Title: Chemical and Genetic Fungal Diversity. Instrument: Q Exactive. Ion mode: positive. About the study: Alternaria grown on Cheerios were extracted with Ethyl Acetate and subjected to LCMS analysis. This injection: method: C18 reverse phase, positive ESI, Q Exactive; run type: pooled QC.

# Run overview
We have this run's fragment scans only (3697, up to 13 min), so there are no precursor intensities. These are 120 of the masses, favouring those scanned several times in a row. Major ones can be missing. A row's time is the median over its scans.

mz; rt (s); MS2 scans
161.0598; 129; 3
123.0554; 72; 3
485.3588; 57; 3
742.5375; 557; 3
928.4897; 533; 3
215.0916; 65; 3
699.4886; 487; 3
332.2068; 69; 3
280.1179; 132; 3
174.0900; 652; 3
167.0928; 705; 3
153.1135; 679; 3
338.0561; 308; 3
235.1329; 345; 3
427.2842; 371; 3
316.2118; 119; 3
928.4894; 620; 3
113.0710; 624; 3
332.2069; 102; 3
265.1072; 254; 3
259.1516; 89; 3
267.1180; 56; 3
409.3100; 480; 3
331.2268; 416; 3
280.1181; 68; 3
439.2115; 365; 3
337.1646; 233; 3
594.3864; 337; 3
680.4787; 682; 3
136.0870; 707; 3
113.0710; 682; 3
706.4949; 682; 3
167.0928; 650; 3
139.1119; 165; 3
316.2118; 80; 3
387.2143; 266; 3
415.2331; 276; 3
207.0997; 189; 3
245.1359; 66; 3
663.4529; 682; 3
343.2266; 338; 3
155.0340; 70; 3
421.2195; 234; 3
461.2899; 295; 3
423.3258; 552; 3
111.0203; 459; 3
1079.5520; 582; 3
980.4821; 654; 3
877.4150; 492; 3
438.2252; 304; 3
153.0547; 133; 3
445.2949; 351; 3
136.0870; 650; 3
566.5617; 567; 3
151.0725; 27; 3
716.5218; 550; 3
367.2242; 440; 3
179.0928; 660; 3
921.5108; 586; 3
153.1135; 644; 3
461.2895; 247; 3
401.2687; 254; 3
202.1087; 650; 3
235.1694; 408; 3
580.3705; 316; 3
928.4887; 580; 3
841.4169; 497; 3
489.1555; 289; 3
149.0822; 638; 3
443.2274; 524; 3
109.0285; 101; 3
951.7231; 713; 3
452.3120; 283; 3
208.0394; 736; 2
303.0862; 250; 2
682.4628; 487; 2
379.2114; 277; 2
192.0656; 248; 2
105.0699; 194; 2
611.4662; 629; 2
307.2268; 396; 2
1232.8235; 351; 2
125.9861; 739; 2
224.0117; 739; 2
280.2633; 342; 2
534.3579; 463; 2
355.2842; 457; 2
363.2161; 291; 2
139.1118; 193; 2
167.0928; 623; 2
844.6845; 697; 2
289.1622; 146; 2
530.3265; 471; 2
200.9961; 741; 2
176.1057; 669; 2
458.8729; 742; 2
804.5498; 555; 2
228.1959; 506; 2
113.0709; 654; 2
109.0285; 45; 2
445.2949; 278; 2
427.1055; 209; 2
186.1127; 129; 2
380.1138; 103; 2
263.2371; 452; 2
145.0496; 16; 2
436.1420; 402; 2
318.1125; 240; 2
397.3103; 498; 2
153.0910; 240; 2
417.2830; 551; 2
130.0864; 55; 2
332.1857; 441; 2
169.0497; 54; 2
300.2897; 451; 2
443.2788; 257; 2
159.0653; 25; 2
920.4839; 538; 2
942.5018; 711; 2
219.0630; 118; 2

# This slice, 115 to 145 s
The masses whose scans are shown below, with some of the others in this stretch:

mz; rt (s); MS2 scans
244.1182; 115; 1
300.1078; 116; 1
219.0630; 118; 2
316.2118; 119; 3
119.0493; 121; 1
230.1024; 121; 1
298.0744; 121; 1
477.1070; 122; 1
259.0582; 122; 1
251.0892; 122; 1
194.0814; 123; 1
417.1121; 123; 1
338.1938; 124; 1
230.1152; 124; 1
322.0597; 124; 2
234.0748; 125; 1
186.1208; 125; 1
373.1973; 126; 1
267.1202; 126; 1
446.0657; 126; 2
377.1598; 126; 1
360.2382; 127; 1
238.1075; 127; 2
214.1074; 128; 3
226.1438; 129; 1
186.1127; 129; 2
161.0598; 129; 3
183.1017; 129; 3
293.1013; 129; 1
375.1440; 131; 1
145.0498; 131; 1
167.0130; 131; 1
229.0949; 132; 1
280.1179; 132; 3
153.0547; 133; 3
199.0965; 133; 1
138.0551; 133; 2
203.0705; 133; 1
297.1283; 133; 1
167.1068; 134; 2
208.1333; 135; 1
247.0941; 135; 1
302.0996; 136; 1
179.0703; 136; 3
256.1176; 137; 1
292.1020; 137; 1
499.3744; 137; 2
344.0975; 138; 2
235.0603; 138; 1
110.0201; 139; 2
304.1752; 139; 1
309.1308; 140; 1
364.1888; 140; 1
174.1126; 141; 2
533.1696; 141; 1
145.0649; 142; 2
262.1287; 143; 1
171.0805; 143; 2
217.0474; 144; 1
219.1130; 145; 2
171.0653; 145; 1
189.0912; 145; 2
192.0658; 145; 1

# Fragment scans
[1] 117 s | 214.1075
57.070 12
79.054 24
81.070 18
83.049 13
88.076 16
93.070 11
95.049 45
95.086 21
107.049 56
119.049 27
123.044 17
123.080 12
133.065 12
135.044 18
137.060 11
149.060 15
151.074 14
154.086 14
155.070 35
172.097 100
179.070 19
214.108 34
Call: The ion is C10H16NO4+.
Annotated peaks: 214.108 = precursor; 179.070 = C10H11O3+; 172.097 = C8H14NO3+; 155.070 = C8H11O3+; 154.086 = C8H12NO2+; 151.074 = C9H11O2+; 149.060 = C9H9O2+; 137.060 = C8H9O2+; 135.044 = C8H7O2+; 133.065 = C9H9O+; 123.080 = C8H11O+; 123.044 = C7H7O2+; 119.049 = C8H7O+; 107.049 = C7H7O+; 95.086 = C7H11+; 95.049 = C6H7O+; 93.070 = C7H9+; 83.049 = C5H7O+; 81.070 = C6H9+; 79.054 = C6H7+; 57.070 = C4H9+

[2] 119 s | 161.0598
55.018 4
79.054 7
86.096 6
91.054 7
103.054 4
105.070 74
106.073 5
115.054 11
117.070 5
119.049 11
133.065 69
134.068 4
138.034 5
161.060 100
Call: The ion is C10H9O2+.
Annotated peaks: 161.060 = precursor; 133.065 = C9H9O+; 119.049 = C8H7O+; 117.070 = C9H9+; 115.054 = C9H7+; 105.070 = C8H9+; 103.054 = C8H7+; 91.054 = C7H7+; 79.054 = C6H7+; 55.018 = C3H3O+

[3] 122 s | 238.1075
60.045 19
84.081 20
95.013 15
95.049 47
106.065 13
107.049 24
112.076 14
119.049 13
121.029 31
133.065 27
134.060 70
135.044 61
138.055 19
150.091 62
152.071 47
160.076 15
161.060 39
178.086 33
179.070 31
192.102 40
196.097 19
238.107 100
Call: The ion is C12H16NO4+.
Annotated peaks: 238.107 = precursor; 196.097 = C10H14NO3+; 192.102 = C11H14NO2+; 179.070 = C10H11O3+; 178.086 = C10H12NO2+; 161.060 = C10H9O2+; 160.076 = C10H10NO+; 152.071 = C8H10NO2+; 150.091 = C9H12NO+; 138.055 = C7H8NO2+; 135.044 = C8H7O2+; 134.060 = C8H8NO+; 133.065 = C9H9O+; 121.029 = C7H5O2+; 119.049 = C8H7O+; 112.076 = C6H10NO+; 107.049 = C7H7O+; 106.065 = C7H8N+; 95.049 = C6H7O+; 95.013 = C5H3O2+; 84.081 = C5H10N+; 60.045 = C2H6NO+

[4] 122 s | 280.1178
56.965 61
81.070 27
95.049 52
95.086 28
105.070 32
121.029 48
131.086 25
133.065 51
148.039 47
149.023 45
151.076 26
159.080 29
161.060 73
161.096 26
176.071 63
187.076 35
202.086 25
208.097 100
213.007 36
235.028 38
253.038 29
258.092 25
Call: The ion is C14H18NO5+.
Annotated peaks: 208.097 = C11H14NO3+; 202.086 = C12H12NO2+; 187.076 = C12H11O2+; 176.071 = C10H10NO2+; 161.096 = C11H13O+; 161.060 = C10H9O2+; 159.080 = C11H11O+; 151.076 = C9H11O2+; 149.023 = C8H5O3+; 148.039 = C8H6NO2+; 133.065 = C9H9O+; 131.086 = C10H11+; 121.029 = C7H5O2+; 105.070 = C8H9+; 95.086 = C7H11+; 95.049 = C6H7O+; 81.070 = C6H9+
Ranked candidates for C14H17NO5 [M+H]+: C=C1C(O)C2(C(=O)N1OC)C(=CCC)C=CC(=O)C2O 25%; CCC=C1C=CC(=O)C(O)C12C(=O)N(OC)C1(C)OC21 5%; other 70%

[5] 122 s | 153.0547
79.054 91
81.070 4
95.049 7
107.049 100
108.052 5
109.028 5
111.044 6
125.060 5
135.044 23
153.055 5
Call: The ion is C8H9O3+.
Annotated peaks: 153.055 = precursor; 135.044 = C8H7O2+; 125.060 = C7H9O2+; 111.044 = C6H7O2+; 109.028 = C6H5O2+; 107.049 = C7H7O+; 95.049 = C6H7O+; 81.070 = C6H9+; 79.054 = C6H7+

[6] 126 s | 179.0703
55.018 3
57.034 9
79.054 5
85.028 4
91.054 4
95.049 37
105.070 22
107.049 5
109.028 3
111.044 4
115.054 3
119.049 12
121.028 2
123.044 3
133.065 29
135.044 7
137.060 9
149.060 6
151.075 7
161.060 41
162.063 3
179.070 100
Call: The ion is C10H11O3+.
Annotated peaks: 179.070 = precursor; 161.060 = C10H9O2+; 151.075 = C9H11O2+; 149.060 = C9H9O2+; 137.060 = C8H9O2+; 135.044 = C8H7O2+; 133.065 = C9H9O+; 123.044 = C7H7O2+; 121.028 = C7H5O2+; 119.049 = C8H7O+; 115.054 = C9H7+; 111.044 = C6H7O2+; 109.028 = C6H5O2+; 107.049 = C7H7O+; 105.070 = C8H9+; 95.049 = C6H7O+; 91.054 = C7H7+; 85.028 = C4H5O2+; 79.054 = C6H7+; 57.034 = C3H5O+; 55.018 = C3H3O+

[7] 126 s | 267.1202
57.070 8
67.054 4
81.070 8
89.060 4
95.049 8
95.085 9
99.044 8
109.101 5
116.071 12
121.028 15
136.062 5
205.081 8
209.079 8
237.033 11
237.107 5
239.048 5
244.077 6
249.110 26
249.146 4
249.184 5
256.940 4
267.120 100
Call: Ion formula probably C12H20NaO5+.
Annotated peaks: 267.120 = precursor; 249.110 = C12H18NaO4+; 209.079 = C9H14NaO4+; 121.028 = C7H5O2+; 109.101 = C8H13+; 99.044 = C5H7O2+; 95.085 = C7H11+; 95.049 = C6H7O+; 89.060 = C4H9O2+; 81.070 = C6H9+; 67.054 = C5H7+; 57.070 = C4H9+

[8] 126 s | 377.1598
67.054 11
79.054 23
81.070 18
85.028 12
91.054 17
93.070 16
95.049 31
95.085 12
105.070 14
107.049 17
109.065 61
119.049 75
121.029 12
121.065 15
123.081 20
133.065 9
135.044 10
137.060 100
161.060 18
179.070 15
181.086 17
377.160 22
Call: The ion is C20H25O7+.
Annotated peaks: 377.160 = precursor; 181.086 = C10H13O3+; 179.070 = C10H11O3+; 161.060 = C10H9O2+; 137.060 = C8H9O2+; 135.044 = C8H7O2+; 133.065 = C9H9O+; 123.081 = C8H11O+; 121.065 = C8H9O+; 121.029 = C7H5O2+; 119.049 = C8H7O+; 109.065 = C7H9O+; 107.049 = C7H7O+; 105.070 = C8H9+; 95.085 = C7H11+; 95.049 = C6H7O+; 93.070 = C7H9+; 91.054 = C7H7+; 85.028 = C4H5O2+; 81.070 = C6H9+; 79.054 = C6H7+; 67.054 = C5H7+

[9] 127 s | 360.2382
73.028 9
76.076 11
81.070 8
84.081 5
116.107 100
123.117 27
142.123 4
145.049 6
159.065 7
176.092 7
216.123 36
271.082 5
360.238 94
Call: C18H34NO6+; most likely C18H33NO6 as [M+H]+. No structure assigned.
Annotated peaks: 360.238 = precursor; 216.123 = C10H18NO4+; 176.092 = C7H14NO4+; 159.065 = C7H11O4+; 145.049 = C6H9O4+; 142.123 = C8H16NO+; 123.117 = C9H15+; 116.107 = C6H14NO+; 84.081 = C5H10N+; 81.070 = C6H9+; 76.076 = C3H10NO+; 73.028 = C3H5O2+

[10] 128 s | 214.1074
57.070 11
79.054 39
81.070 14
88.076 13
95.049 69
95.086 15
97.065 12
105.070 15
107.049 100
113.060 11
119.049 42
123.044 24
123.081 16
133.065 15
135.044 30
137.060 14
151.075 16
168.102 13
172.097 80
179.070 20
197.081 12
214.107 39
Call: The ion is C10H16NO4+.
Annotated peaks: 214.107 = precursor; 197.081 = C10H13O4+; 179.070 = C10H11O3+; 172.097 = C8H14NO3+; 168.102 = C9H14NO2+; 151.075 = C9H11O2+; 137.060 = C8H9O2+; 135.044 = C8H7O2+; 133.065 = C9H9O+; 123.081 = C8H11O+; 123.044 = C7H7O2+; 119.049 = C8H7O+; 113.060 = C6H9O2+; 107.049 = C7H7O+; 105.070 = C8H9+; 97.065 = C6H9O+; 95.086 = C7H11+; 95.049 = C6H7O+; 81.070 = C6H9+; 79.054 = C6H7+; 57.070 = C4H9+

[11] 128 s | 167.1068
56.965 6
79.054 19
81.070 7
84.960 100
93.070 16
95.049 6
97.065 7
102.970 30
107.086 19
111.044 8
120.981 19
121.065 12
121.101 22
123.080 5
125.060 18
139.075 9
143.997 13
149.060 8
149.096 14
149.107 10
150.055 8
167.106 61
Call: The ion is C10H15O2+.

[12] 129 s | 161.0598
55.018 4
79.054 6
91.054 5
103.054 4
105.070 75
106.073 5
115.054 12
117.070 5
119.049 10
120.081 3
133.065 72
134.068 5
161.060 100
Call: The ion is C10H9O2+.
Annotated peaks: 161.060 = precursor; 133.065 = C9H9O+; 119.049 = C8H7O+; 117.070 = C9H9+; 115.054 = C9H7+; 105.070 = C8H9+; 103.054 = C8H7+; 91.054 = C7H7+; 79.054 = C6H7+; 55.018 = C3H3O+

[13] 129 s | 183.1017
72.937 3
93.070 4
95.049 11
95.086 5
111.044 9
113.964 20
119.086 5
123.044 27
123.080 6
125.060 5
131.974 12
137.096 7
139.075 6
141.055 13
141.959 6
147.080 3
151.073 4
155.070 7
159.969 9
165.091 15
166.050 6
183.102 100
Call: C10H15O3+; most likely C10H14O3 as [M+H]+. No structure assigned.
Annotated peaks: 183.102 = precursor; 165.091 = C10H13O2+; 155.070 = C8H11O3+; 147.080 = C10H11O+; 141.055 = C7H9O3+; 139.075 = C8H11O2+; 137.096 = C9H13O+; 125.060 = C7H9O2+; 123.080 = C8H11O+; 123.044 = C7H7O2+; 119.086 = C9H11+; 111.044 = C6H7O2+; 95.086 = C7H11+; 95.049 = C6H7O+; 93.070 = C7H9+

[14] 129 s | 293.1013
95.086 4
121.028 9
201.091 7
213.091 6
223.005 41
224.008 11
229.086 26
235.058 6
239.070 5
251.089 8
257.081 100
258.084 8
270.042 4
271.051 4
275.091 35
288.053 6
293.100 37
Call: [M+H]+ of C15H16O6; probably Altenuene, COc1cc(O)c2c(c1)C1=CC(O)C(O)CC1(C)OC2=O or a near isomer.
Annotated peaks: 293.100 = precursor; 275.091 = C15H15O5+; 257.081 = C15H13O4+; 239.070 = C15H11O3+; 229.086 = C14H13O3+; 213.091 = C14H13O2+; 201.091 = C13H13O2+; 121.028 = C7H5O2+; 95.086 = C7H11+
Ranked candidates for C15H16O6 [M+H]+: Altenuene, COc1cc(O)c2c(c1)C1=CC(O)C(O)CC1(C)OC2=O 46%; other 54%

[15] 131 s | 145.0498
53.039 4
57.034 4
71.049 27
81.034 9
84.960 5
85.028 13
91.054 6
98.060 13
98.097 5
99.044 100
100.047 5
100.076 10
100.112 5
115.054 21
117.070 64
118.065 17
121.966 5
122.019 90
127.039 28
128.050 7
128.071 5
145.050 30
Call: The ion is C6H9O4+.

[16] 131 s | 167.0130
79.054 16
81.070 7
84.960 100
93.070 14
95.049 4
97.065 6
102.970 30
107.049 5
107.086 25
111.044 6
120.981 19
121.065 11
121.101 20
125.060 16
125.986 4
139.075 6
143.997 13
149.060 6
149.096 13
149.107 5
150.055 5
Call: Probably not a sample metabolite as such: calcium adduct ion, CaC5H7N2O2+. A better scan would help confirm this.

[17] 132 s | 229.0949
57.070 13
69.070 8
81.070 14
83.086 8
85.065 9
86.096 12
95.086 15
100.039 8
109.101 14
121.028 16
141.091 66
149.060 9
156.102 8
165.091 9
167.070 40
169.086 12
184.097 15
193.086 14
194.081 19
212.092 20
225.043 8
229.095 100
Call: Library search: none. No confident formula. By mass alone: 156.102 C8H14NO2+, 109.101 C8H13+, 100.039 C4H6NO2+, 95.086 C7H11+, 86.096 C5H12N+, 85.065 C5H9O+, 83.086 C6H11+, 81.070 C6H9+, 69.070 C5H9+, 57.070 C4H9+.

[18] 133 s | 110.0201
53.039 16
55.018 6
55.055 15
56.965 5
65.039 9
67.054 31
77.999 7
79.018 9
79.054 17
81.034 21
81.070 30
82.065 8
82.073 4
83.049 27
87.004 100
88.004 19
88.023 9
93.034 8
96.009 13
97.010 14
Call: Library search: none. No confident formula. By mass alone: 65.039 C5H5+, 55.018 C3H3O+.

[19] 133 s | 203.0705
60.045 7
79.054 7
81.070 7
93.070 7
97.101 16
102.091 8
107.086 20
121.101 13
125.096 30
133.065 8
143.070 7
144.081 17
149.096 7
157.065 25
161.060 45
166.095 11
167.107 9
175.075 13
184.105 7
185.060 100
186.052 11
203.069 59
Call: The ion is C12H11O3+. A better scan would help confirm this.
Annotated peaks: 203.069 = precursor; 185.060 = C12H9O2+; 175.075 = C11H11O2+; 161.060 = C10H9O2+; 157.065 = C11H9O+; 133.065 = C9H9O+; 79.054 = C6H7+

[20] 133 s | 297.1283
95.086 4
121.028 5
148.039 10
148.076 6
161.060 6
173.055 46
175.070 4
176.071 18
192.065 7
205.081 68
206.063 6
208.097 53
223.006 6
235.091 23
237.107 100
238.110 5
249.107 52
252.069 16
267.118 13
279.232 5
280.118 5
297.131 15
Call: Ion formula probably C9H18N6NaO4+. A better scan would help confirm this.
Annotated peaks: 297.131 = precursor; 267.118 = C8H16N6NaO3+; 249.107 = C8H14N6NaO2+; 237.107 = C7H14N6NaO2+; 235.091 = C7H12N6NaO2+; 205.081 = C6H10N6NaO+
Ranked candidates for C9H18N6O4 [M+Na]+: COCN(CO)c1nc(N)nc(N(CO)COC)n1 (in silico) 8%; COCN(COC)c1nc(N)nc(N(CO)CO)n1 5%; COCNc1nc(NCOC)nc(N(CO)CO)n1 4%; other 83%

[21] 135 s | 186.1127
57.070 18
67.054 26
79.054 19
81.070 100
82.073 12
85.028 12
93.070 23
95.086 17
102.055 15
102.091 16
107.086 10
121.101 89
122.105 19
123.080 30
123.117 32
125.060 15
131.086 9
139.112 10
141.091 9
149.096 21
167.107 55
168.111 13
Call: C9H16NO3+; most likely C9H15NO3 as [M+H]+. No structure assigned. A better scan would help confirm this.
Annotated peaks: 141.091 = C8H13O2+; 125.060 = C7H9O2+; 123.080 = C8H11O+; 107.086 = C8H11+; 102.091 = C5H12NO+; 102.055 = C4H8NO2+; 95.086 = C7H11+; 93.070 = C7H9+; 85.028 = C4H5O2+; 81.070 = C6H9+; 79.054 = C6H7+; 67.054 = C5H7+; 57.070 = C4H9+
Ranked candidates for C9H15NO3 [M+H]+: CC(=O)CC(=O)NC(=O)CC(C)C (in silico) 6%; 2-methyl-N-(3-oxobutanoyl)butanamide, CCC(C)C(=O)NC(=O)CC(C)=O 5%; N-(3-oxobutanoyl)pentanamide, CCCCC(=O)NC(=O)CC(C)=O 4%; other 85%

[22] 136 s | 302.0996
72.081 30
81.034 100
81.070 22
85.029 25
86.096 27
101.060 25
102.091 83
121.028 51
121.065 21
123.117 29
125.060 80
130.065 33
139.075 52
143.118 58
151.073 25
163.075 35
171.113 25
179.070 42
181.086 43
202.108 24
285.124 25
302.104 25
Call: C14H17NNaO5+; most likely C14H17NO5 as [M+Na]+. No structure assigned. A better scan would help confirm this.
Annotated peaks: 181.086 = C10H13O3+; 179.070 = C10H11O3+; 163.075 = C10H11O2+; 151.073 = C7H12NaO2+; 139.075 = C8H11O2+; 130.065 = C9H8N+; 125.060 = C7H9O2+; 123.117 = C9H15+; 121.065 = C8H9O+; 121.028 = C7H5O2+; 102.091 = C5H12NO+; 101.060 = C5H9O2+; 86.096 = C5H12N+; 85.029 = C4H5O2+; 81.070 = C6H9+; 81.034 = C5H5O+; 72.081 = C4H10N+
Ranked candidates for C14H17NO5 [M+Na]+: C=C1C(O)C2(C(=O)N1OC)C(=CCC)C=CC(=O)C2O 19%; CCC=C1C=CC(=O)C(O)C12C(=O)N(OC)C1(C)OC21 7%; C=C1C2OC3(O)CC4OC3C2(C(=O)N1OC)C4C=CC 3%; other 71%

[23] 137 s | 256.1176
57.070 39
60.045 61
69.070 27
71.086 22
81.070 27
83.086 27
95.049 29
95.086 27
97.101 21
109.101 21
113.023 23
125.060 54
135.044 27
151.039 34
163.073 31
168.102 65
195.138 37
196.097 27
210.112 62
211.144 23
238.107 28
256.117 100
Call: Ion formula probably C12H18NO5+. A better scan would help confirm this.
Annotated peaks: 256.117 = precursor; 238.107 = C12H16NO4+; 210.112 = C11H16NO3+; 196.097 = C10H14NO3+; 168.102 = C9H14NO2+; 151.039 = C8H7O3+; 135.044 = C8H7O2+; 125.060 = C7H9O2+; 113.023 = C5H5O3+; 109.101 = C8H13+; 97.101 = C7H13+; 95.086 = C7H11+; 95.049 = C6H7O+; 83.086 = C6H11+; 81.070 = C6H9+; 71.086 = C5H11+; 69.070 = C5H9+; 60.045 = C2H6NO+; 57.070 = C4H9+
Ranked candidates for C12H17NO5 [M+H]+: Rubrobramide, CC(C)CC12NC(=O)C3(O)C(=O)CC(C)(OC13)O2 15%; other 85%

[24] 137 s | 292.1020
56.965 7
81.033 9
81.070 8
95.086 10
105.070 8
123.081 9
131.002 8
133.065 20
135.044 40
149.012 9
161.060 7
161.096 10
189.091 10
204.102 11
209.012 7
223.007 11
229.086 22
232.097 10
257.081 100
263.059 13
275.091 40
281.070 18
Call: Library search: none. No confident formula. By mass alone: 123.081 C8H11O+, 105.070 C8H9+, 95.086 C7H11+, 81.070 C6H9+, 81.033 C5H5O+.

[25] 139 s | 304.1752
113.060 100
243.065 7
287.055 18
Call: Tentatively C=C(C)C(=O)OCCOCCOCCOC(=O)C(=C)C (C14H22O6, [M+NH4]+). Class: Carboxylic acids and derivatives.
Annotated peaks: 113.060 = C6H9O2+
Ranked candidates for C14H22O6 [M+NH4]+: C=C(C)C(=O)OCCOCCOCCOC(=O)C(=C)C 62%; other 38%

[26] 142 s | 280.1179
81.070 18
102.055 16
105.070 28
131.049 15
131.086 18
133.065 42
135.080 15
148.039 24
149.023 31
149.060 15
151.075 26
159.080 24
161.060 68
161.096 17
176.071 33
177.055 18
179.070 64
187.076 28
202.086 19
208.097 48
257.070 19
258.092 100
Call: Elutes with scan 22, and the two masses fit one molecule, C14H17NO5, as [M+Na]+ there and [M+H]+ here. That would make the ion C14H18NO5+.
Annotated peaks: 208.097 = C11H14NO3+; 202.086 = C12H12NO2+; 187.076 = C12H11O2+; 179.070 = C10H11O3+; 177.055 = C10H9O3+; 176.071 = C10H10NO2+; 161.096 = C11H13O+; 161.060 = C10H9O2+; 159.080 = C11H11O+; 151.075 = C9H11O2+; 149.060 = C9H9O2+; 149.023 = C8H5O3+; 148.039 = C8H6NO2+; 135.080 = C9H11O+; 133.065 = C9H9O+; 131.086 = C10H11+; 131.049 = C9H7O+; 105.070 = C8H9+; 102.055 = C4H8NO2+; 81.070 = C6H9+
Ranked candidates: C=C1C(O)C2(C(=O)N1OC)C(=CCC)C=CC(=O)C2O as [M+H]+ 32%; CCC=C1C=CC(=O)C(O)C12C(=O)N(OC)C1(C)OC21 as [M+H]+ 8%; CC=CC1C=CC(=O)C(O)C12C(=O)N(OC)C(C)(O)C2O as [M+H-H2O]+ 4%; other 56%

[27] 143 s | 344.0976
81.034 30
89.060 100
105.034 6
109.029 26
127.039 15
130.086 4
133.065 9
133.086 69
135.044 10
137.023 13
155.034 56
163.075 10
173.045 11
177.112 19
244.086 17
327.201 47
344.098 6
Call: C14H18NO9+; most likely C14H14O9 as [M+NH4]+. No structure assigned. A better scan would help confirm this.
Annotated peaks: 344.098 = precursor; 173.045 = C7H9O5+; 163.075 = C10H11O2+; 155.034 = C7H7O4+; 137.023 = C7H5O3+; 135.044 = C8H7O2+; 133.086 = C6H13O3+; 133.065 = C9H9O+; 127.039 = C6H7O3+; 109.029 = C6H5O2+; 105.034 = C7H5O+; 89.060 = C4H9O2+; 81.034 = C5H5O+

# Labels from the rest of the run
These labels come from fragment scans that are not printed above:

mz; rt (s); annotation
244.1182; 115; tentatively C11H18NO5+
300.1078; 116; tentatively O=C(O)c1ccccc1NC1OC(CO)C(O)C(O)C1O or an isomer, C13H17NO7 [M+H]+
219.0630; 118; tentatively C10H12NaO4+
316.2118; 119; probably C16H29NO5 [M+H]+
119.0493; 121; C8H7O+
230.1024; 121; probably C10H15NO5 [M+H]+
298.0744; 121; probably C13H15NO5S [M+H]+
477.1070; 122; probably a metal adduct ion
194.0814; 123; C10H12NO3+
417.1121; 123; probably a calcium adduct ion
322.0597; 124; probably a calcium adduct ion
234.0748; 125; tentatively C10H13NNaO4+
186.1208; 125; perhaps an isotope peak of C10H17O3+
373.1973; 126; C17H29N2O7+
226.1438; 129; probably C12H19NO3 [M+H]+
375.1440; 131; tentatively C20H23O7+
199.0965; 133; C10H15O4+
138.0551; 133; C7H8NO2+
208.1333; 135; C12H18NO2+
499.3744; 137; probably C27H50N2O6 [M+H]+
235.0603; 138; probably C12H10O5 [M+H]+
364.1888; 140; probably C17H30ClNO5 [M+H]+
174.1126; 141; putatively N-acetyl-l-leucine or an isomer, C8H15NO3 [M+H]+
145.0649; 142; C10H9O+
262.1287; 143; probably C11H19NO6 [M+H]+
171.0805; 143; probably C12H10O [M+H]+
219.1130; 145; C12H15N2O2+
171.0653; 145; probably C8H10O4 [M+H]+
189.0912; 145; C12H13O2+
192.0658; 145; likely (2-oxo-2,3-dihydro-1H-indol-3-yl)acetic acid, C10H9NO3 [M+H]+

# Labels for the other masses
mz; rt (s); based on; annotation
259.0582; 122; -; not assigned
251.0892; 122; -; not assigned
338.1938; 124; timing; probably [M+Na]+ of the molecule that gives 316.2118 (C16H29NO5)
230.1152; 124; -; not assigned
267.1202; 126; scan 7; tentatively C12H20NaO5+
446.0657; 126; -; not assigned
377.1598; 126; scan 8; C20H25O7+
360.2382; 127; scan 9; probably C18H33NO6 [M+H]+
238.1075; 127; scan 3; C12H16NO4+
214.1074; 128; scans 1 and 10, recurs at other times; C10H16NO4+ (perhaps background, or a peak's tail)
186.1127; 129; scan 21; probably C9H15NO3 [M+H]+
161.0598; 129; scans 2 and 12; C10H9O2+
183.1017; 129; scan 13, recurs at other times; probably C10H14O3 [M+H]+ (perhaps background, or a peak's tail)
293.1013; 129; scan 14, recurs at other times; likely Altenuene or an isomer, C15H16O6 [M+H]+ (perhaps background, or a peak's tail)
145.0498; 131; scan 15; probably C6H9O4+
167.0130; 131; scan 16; probably a calcium adduct ion
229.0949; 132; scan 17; not assigned
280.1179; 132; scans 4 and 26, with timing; probably [M+H]+ of the molecule that gives 302.0996 (C14H17NO5)
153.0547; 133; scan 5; C8H9O3+
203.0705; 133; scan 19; probably C12H11O3+
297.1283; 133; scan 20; tentatively C9H18N6NaO4+
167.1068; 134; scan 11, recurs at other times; probably C10H15O2+ (perhaps background, or a peak's tail)
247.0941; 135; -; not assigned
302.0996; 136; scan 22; probably C14H17NO5 [M+Na]+
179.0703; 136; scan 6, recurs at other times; C10H11O3+ (perhaps background, or a peak's tail)
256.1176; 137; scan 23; tentatively C12H18NO5+
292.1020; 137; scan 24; not assigned
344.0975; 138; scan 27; probably C14H14O9 [M+NH4]+
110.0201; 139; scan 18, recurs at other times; not assigned (perhaps background, or a peak's tail)
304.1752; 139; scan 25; tentatively C=C(C)C(=O)OCCOCCOCCOC(=O)C(=C)C, C14H22O6 [M+NH4]+, usually a lab contaminant
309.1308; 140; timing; probably [M+Na]+ of the molecule that gives 304.1752 (tentatively C=C(C)C(=O)OCCOCCOCCOC(=O)C(=C)C), usually a lab contaminant
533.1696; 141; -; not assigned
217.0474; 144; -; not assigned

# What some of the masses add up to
- At 119 s, 2 masses probably come from one molecule, C16H29NO5: 316.2118 [M+H]+ and 338.1938 [M+Na]+.
- At 136 s, 2 masses probably come from one molecule, C14H17NO5: 302.0996 [M+Na]+ and 280.1179 [M+H]+.
- At 139 s, 2 masses probably come from one molecule, tentatively C=C(C)C(=O)OCCOCCOCCOC(=O)C(=C)C (C14H22O6), usually a lab contaminant: 304.1752 [M+NH4]+ and 309.1308 [M+Na]+.